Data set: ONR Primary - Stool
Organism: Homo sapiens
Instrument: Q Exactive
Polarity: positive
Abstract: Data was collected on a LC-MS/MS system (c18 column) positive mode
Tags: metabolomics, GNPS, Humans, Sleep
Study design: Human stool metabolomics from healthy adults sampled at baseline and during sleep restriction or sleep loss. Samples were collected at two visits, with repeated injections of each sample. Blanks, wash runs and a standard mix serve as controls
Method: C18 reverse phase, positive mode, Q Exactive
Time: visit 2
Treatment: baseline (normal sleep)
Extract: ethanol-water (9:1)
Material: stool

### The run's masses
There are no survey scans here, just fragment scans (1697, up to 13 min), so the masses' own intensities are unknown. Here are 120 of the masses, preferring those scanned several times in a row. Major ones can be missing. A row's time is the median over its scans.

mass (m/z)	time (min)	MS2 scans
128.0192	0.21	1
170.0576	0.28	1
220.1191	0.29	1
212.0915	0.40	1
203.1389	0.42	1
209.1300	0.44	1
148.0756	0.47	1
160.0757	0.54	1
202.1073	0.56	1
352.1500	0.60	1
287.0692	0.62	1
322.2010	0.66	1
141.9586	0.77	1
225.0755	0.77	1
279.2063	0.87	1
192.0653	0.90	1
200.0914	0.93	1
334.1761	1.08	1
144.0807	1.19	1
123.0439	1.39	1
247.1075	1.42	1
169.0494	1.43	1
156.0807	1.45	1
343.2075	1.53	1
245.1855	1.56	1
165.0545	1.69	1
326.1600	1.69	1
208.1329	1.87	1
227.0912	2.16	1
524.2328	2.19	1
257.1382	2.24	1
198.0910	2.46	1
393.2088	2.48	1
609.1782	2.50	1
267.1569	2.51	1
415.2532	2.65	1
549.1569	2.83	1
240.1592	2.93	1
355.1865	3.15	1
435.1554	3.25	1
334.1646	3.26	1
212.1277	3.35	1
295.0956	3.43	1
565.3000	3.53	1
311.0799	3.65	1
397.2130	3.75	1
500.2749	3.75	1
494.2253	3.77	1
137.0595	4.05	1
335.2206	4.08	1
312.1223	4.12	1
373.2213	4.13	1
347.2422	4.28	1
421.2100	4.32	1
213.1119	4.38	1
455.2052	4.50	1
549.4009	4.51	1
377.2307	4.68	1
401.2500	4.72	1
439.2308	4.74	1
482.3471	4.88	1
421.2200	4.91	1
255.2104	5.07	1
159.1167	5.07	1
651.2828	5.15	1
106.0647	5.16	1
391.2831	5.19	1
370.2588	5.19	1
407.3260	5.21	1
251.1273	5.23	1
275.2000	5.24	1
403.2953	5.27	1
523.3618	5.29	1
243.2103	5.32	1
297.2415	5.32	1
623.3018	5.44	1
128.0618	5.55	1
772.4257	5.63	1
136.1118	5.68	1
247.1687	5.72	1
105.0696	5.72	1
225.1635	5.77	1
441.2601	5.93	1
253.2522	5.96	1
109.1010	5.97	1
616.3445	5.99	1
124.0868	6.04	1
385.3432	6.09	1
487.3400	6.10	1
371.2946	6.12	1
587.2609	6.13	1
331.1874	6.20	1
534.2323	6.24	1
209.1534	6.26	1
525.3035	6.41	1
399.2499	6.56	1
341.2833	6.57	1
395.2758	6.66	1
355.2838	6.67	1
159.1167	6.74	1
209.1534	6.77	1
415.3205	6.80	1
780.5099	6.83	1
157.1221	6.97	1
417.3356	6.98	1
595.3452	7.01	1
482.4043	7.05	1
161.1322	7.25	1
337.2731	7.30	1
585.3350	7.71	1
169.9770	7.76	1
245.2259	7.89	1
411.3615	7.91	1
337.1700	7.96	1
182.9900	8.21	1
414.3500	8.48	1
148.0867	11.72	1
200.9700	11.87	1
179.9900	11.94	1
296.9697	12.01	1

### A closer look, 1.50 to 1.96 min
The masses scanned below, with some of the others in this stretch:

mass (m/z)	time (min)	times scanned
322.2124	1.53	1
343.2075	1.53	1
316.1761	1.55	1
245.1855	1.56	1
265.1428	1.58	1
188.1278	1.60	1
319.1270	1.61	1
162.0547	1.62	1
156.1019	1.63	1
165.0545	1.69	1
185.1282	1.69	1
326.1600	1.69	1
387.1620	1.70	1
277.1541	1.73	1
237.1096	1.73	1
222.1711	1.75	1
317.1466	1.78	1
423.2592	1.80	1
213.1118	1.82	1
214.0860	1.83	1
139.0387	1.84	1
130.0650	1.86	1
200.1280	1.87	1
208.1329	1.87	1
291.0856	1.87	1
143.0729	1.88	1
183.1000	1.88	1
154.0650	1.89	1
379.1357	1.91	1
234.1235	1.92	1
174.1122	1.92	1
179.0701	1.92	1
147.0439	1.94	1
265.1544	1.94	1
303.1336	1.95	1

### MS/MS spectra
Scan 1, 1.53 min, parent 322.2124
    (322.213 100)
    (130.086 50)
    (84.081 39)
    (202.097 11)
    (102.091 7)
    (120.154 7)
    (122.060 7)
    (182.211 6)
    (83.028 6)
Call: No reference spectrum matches. Candidate ion formulas, none certain: C17H28N3O3+, score 0.73. Top candidate: [M+H]+ of C17H27N3O3. Assuming C17H28N3O3+: peaks explained: 130.086 C6H12NO2+, 122.060 C7H8NO+, 102.091 C5H12NO+, 84.081 C5H10N+.

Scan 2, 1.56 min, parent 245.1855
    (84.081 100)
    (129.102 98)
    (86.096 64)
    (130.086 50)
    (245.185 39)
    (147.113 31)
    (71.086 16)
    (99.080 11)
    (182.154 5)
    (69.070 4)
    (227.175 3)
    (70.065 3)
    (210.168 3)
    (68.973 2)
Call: Level 3: C12H24N2O3 | [M+H]+ | CCCCCC(=O)NC(CCCCN)C(=O)O or isomer.
Assigned peaks: 71.086 C5H11+; 84.081 C5H10N+; 99.080 C6H11O+; 129.102 C6H13N2O+; 130.086 C6H12NO2+; 147.113 C6H15N2O2+ (C6H10O lost); 182.154 C11H20NO+ (CH5NO2 lost); 245.185 C12H25N2O3+ precursor

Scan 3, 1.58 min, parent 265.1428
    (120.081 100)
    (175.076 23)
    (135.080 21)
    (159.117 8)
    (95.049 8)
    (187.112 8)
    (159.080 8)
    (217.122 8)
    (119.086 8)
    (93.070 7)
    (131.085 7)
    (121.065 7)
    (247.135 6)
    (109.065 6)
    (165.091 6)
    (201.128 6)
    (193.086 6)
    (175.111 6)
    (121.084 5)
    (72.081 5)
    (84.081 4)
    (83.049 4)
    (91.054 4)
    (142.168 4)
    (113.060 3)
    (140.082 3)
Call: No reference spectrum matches. Formula: undetermined. Fragments with one fitting formula: 165.091 C10H13O2+, 159.117 C12H15+, 135.080 C9H11O+, 131.085 C10H11+, 121.065 C8H9O+, 120.081 C8H10N+, 119.086 C9H11+, 109.065 C7H9O+, 95.049 C6H7O+, 93.070 C7H9+, 72.081 C4H10N+. Possible markers: 120.081 (phenylalanine immonium).

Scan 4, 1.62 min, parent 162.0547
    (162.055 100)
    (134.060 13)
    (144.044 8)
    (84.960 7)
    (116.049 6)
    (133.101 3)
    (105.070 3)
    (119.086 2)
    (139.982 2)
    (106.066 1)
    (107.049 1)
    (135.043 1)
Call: Likely formula C9H7NO2 ([M+H]+, ion C9H8NO2+).
Assigned peaks: 106.066 C7H8N+ (C2O2 lost); 107.049 C7H7O+ (C2HNO lost); 116.049 C8H6N+ (CH2O2 lost); 134.060 C8H8NO+ (CO lost); 135.043 C8H7O2+ (HCN lost); 144.044 C9H6NO+ (H2O lost); 162.055 C9H8NO2+ precursor

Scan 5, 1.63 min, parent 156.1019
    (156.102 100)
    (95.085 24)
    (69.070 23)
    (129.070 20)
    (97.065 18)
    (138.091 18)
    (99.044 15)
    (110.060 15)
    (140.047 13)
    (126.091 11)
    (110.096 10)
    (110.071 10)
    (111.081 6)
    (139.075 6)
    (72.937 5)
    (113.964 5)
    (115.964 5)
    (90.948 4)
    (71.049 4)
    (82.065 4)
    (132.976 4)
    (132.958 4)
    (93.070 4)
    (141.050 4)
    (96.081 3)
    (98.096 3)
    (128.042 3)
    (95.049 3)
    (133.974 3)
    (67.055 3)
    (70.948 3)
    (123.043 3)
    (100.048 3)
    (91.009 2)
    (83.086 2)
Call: Ion formula C8H14NO2+; adduct and structure open.
Assigned peaks: 67.055 C5H7+ (C3H7NO2 lost); 69.070 C5H9+ (C3H5NO2 lost); 71.049 C4H7O+ (C4H7NO lost); 82.065 C5H8N+ (C3H6O2 lost); 83.086 C6H11+ (C2H3NO2 lost); 93.070 C7H9+ (CH5NO2 lost); 95.049 C6H7O+ (C2H7NO lost); 95.085 C7H11+ (CH3NO2 lost); 96.081 C6H10N+ (C2H4O2 lost); 97.065 C6H9O+ (C2H5NO lost); 98.096 C6H12N+ (C2H2O2 lost); 99.044 C5H7O2+ (C3H7N lost); 110.060 C6H8NO+ (C2H6O lost); 110.096 C7H12N+ (CH2O2 lost); 111.081 C7H11O+ (CH3NO lost); 126.091 C7H12NO+ (CH2O lost); 138.091 C8H12NO+ (H2O lost); 139.075 C8H11O2+ (NH3 lost); 156.102 C8H14NO2+ precursor

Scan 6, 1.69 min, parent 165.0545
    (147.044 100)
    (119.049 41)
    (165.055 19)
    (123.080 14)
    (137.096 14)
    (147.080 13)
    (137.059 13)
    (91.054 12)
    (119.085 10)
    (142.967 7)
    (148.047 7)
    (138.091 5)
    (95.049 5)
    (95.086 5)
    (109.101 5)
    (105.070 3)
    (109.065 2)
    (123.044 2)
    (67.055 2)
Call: Ion formula C9H9O3+; adduct and structure open.
Assigned peaks: 91.054 C7H7+ (C2H2O3 lost); 95.049 C6H7O+ (C3H2O2 lost); 119.049 C8H7O+ (CH2O2 lost); 137.059 C8H9O2+ (CO lost); 147.044 C9H7O2+ (H2O lost); 165.055 C9H9O3+ precursor

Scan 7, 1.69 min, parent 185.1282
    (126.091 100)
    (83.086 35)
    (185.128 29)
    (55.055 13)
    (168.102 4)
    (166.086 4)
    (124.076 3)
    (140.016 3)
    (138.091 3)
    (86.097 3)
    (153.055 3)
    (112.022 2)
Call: Ion formula C9H17N2O2+; adduct and structure open.
Assigned peaks: 55.055 C4H7+; 83.086 C6H11+; 126.091 C7H12NO+ (C2H5NO lost); 168.102 C9H14NO2+ (NH3 lost); 185.128 C9H17N2O2+ precursor

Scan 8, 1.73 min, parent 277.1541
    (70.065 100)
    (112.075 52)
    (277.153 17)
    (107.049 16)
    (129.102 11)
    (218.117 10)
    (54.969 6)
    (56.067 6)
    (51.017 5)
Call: Likely formula C15H20N2O3 ([M+H]+, ion C15H21N2O3+).
Assigned peaks: 70.065 C4H8N+; 107.049 C7H7O+; 112.075 C6H10NO+; 129.102 C6H13N2O+; 218.117 C13H16NO2+ (C2H5NO lost); 277.153 C15H21N2O3+ precursor

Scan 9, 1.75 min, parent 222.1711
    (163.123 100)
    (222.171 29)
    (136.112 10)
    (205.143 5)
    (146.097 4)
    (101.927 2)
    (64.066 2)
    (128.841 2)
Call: Likely formula C11H19N5 ([M+H]+, ion C11H20N5+).
Assigned peaks: 136.112 C9H14N+ (C2H6N4 lost); 163.123 C10H15N2+ (CH5N3 lost); 222.171 C11H20N5+ precursor

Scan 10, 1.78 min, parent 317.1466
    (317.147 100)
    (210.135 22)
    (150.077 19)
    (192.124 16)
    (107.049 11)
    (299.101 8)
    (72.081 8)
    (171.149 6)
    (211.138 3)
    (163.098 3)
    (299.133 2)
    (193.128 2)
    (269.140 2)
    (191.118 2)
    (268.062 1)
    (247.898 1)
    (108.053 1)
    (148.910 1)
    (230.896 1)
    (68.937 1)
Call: Tentative composition C15H22N2NaO4+. Another ion of the same compound would help confirm this.
Assigned peaks: 72.081 C4H10N+; 107.049 C7H7O+; 171.149 C9H19N2O+; 191.118 C11H15N2O+; 192.124 C8H18NO4+; 317.147 C15H22N2NaO4+ precursor

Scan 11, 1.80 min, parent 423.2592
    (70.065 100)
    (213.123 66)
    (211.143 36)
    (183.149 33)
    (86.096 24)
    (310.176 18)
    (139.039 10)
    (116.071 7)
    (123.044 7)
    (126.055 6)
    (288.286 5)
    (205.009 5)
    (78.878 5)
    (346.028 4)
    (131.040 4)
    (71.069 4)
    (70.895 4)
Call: Likely formula C21H34N4O5 ([M+H]+, ion C21H35N4O5+).
Assigned peaks: 70.065 C4H8N+; 86.096 C5H12N+; 116.071 C5H10NO2+; 123.044 C7H7O2+; 126.055 C6H8NO2+; 139.039 C7H7O3+; 183.149 C10H19N2O+; 211.143 C11H19N2O2+; 213.123 C10H17N2O3+; 310.176 C15H24N3O4+
Possible structures for C21H34N4O5 [M+H]+ (probability): 0.12 CC(C)CC(N)C(=O)N1CCCC1C(=O)N1CCCC1C(=O)N1CCCC1C(=O)O (in silico); 0.09 CCC(C)C(N)C(=O)N1CCCC1C(=O)N1CCCC1C(=O)N1CCCC1C(=O)O (in silico); 0.79 none of these

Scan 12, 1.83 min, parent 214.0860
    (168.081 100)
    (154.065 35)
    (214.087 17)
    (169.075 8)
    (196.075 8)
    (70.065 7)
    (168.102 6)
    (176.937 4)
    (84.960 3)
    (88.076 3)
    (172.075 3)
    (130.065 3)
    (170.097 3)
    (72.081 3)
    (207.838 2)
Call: Likely formula C13H11NO2 ([M+H]+, ion C13H12NO2+).
Assigned peaks: 154.065 C11H8N+ (C2H4O2 lost); 168.081 C12H10N+ (CH2O2 lost); 196.075 C13H10NO+ (H2O lost); 214.087 C13H12NO2+ precursor

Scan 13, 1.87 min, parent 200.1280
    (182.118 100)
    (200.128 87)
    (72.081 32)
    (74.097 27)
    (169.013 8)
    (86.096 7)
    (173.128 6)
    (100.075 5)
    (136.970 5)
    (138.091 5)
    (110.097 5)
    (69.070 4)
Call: Ion formula C10H18NO3+; adduct and structure open.
Assigned peaks: 69.070 C5H9+; 72.081 C4H10N+; 74.097 C4H12N+; 86.096 C5H12N+; 100.075 C5H10NO+; 110.097 C7H12N+ (C3H6O3 lost); 138.091 C8H12NO+ (C2H6O2 lost); 182.118 C10H16NO2+ (H2O lost); 200.128 C10H18NO3+ precursor

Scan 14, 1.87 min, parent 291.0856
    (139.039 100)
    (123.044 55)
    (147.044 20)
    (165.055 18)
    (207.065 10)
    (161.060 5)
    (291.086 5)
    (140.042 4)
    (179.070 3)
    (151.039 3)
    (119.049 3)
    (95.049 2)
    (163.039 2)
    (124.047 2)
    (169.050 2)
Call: Putatively epicatechin (C15H14O6, [M+H]+): Oc1cc(C2Oc3cc(O)cc(O)c3CC2O)ccc1O The spectrum does not separate it from 3`,4,4`,5,7-Pentahydroxyflavan (Oc1cc(O)c2c(c1)OC(c1ccc(O)c(O)c1)CC2O).
Assigned peaks: 95.049 C6H7O+; 119.049 C8H7O+; 123.044 C7H7O2+; 139.039 C7H7O3+; 147.044 C9H7O2+; 151.039 C8H7O3+; 161.060 C10H9O2+; 163.039 C9H7O3+; 165.055 C9H9O3+; 169.050 C8H9O4+; 179.070 C10H11O3+; 207.065 C11H11O4+ (C4H4O2 lost); 291.086 C15H15O6+ precursor

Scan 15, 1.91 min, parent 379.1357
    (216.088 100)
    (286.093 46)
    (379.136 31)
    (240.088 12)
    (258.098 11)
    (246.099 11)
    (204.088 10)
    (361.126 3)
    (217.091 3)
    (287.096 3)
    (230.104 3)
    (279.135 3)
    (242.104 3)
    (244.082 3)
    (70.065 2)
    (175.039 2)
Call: Likely formula C15H18N6O6 ([M+H]+, ion C15H19N6O6+).
Assigned peaks: 204.088 C9H10N5O+; 216.088 C10H10N5O+; 240.088 C12H10N5O+; 246.099 C11H12N5O2+; 286.093 C13H12N5O3+ (C2H7NO3 lost); 379.136 C15H19N6O6+ precursor
Possible structures for C15H18N6O6 [M+H]+ (probability): 0.22 COC(=O)NC(C(=O)O)C(O)Cc1c(C)nc2n(C)c3nc[nH]c3c(=O)n12 (in silico); 0.78 none of these

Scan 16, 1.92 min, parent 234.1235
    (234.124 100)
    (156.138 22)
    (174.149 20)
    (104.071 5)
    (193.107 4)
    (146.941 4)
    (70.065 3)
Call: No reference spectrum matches. Formula: undetermined. Fragments with one fitting formula: 156.138 C9H18NO+, 104.071 C4H10NO2+, 70.065 C4H8N+. Possible markers: 70.065 (proline immonium).

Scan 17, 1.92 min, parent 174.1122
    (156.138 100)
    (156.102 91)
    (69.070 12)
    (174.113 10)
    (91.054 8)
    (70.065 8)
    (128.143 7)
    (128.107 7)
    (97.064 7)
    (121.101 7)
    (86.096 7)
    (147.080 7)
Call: Likely formula C8H15NO3 ([M+H]+, ion C8H16NO3+).
Assigned peaks: 69.070 C5H9+; 70.065 C4H8N+; 86.096 C5H12N+ (C3H4O3 lost); 91.054 C7H7+; 97.064 C6H9O+ (C2H7NO2 lost); 128.107 C7H14NO+ (CH2O2 lost); 156.102 C8H14NO2+ (H2O lost); 174.113 C8H16NO3+ precursor
Possible structures for C8H15NO3 [M+H]+ (probability): 0.15 swainsonine, OC1CN2CCCC(O)C2C1O; 0.85 none of these

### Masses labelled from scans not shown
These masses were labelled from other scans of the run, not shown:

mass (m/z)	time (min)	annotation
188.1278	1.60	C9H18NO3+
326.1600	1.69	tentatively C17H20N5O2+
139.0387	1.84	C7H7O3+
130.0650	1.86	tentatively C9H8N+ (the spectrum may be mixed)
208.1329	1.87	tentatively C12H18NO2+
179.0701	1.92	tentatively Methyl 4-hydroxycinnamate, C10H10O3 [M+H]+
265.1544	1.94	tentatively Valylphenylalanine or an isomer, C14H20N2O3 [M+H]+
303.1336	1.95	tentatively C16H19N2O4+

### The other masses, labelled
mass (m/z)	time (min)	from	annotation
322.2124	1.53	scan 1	not assigned
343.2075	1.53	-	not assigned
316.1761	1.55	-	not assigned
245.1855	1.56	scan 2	tentatively CCCCCC(=O)NC(CCCCN)C(=O)O or an isomer, C12H24N2O3 [M+H]+
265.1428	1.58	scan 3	not assigned
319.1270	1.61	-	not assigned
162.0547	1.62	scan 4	probably C9H7NO2 [M+H]+
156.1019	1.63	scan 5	C8H14NO2+
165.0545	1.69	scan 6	C9H9O3+
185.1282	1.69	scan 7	C9H17N2O2+
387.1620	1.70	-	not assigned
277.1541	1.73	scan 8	probably C15H20N2O3 [M+H]+
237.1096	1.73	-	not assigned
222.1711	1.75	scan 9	probably C11H19N5 [M+H]+
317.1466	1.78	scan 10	tentatively C15H22N2NaO4+
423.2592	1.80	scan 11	probably C21H34N4O5 [M+H]+
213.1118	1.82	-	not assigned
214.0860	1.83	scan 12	probably C13H11NO2 [M+H]+
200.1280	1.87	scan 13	C10H18NO3+
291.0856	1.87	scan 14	putatively epicatechin or an isomer, C15H14O6 [M+H]+
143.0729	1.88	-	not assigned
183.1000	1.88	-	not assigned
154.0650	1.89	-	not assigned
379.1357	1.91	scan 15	probably C15H18N6O6 [M+H]+
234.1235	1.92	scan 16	not assigned
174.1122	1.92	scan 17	probably C8H15NO3 [M+H]+
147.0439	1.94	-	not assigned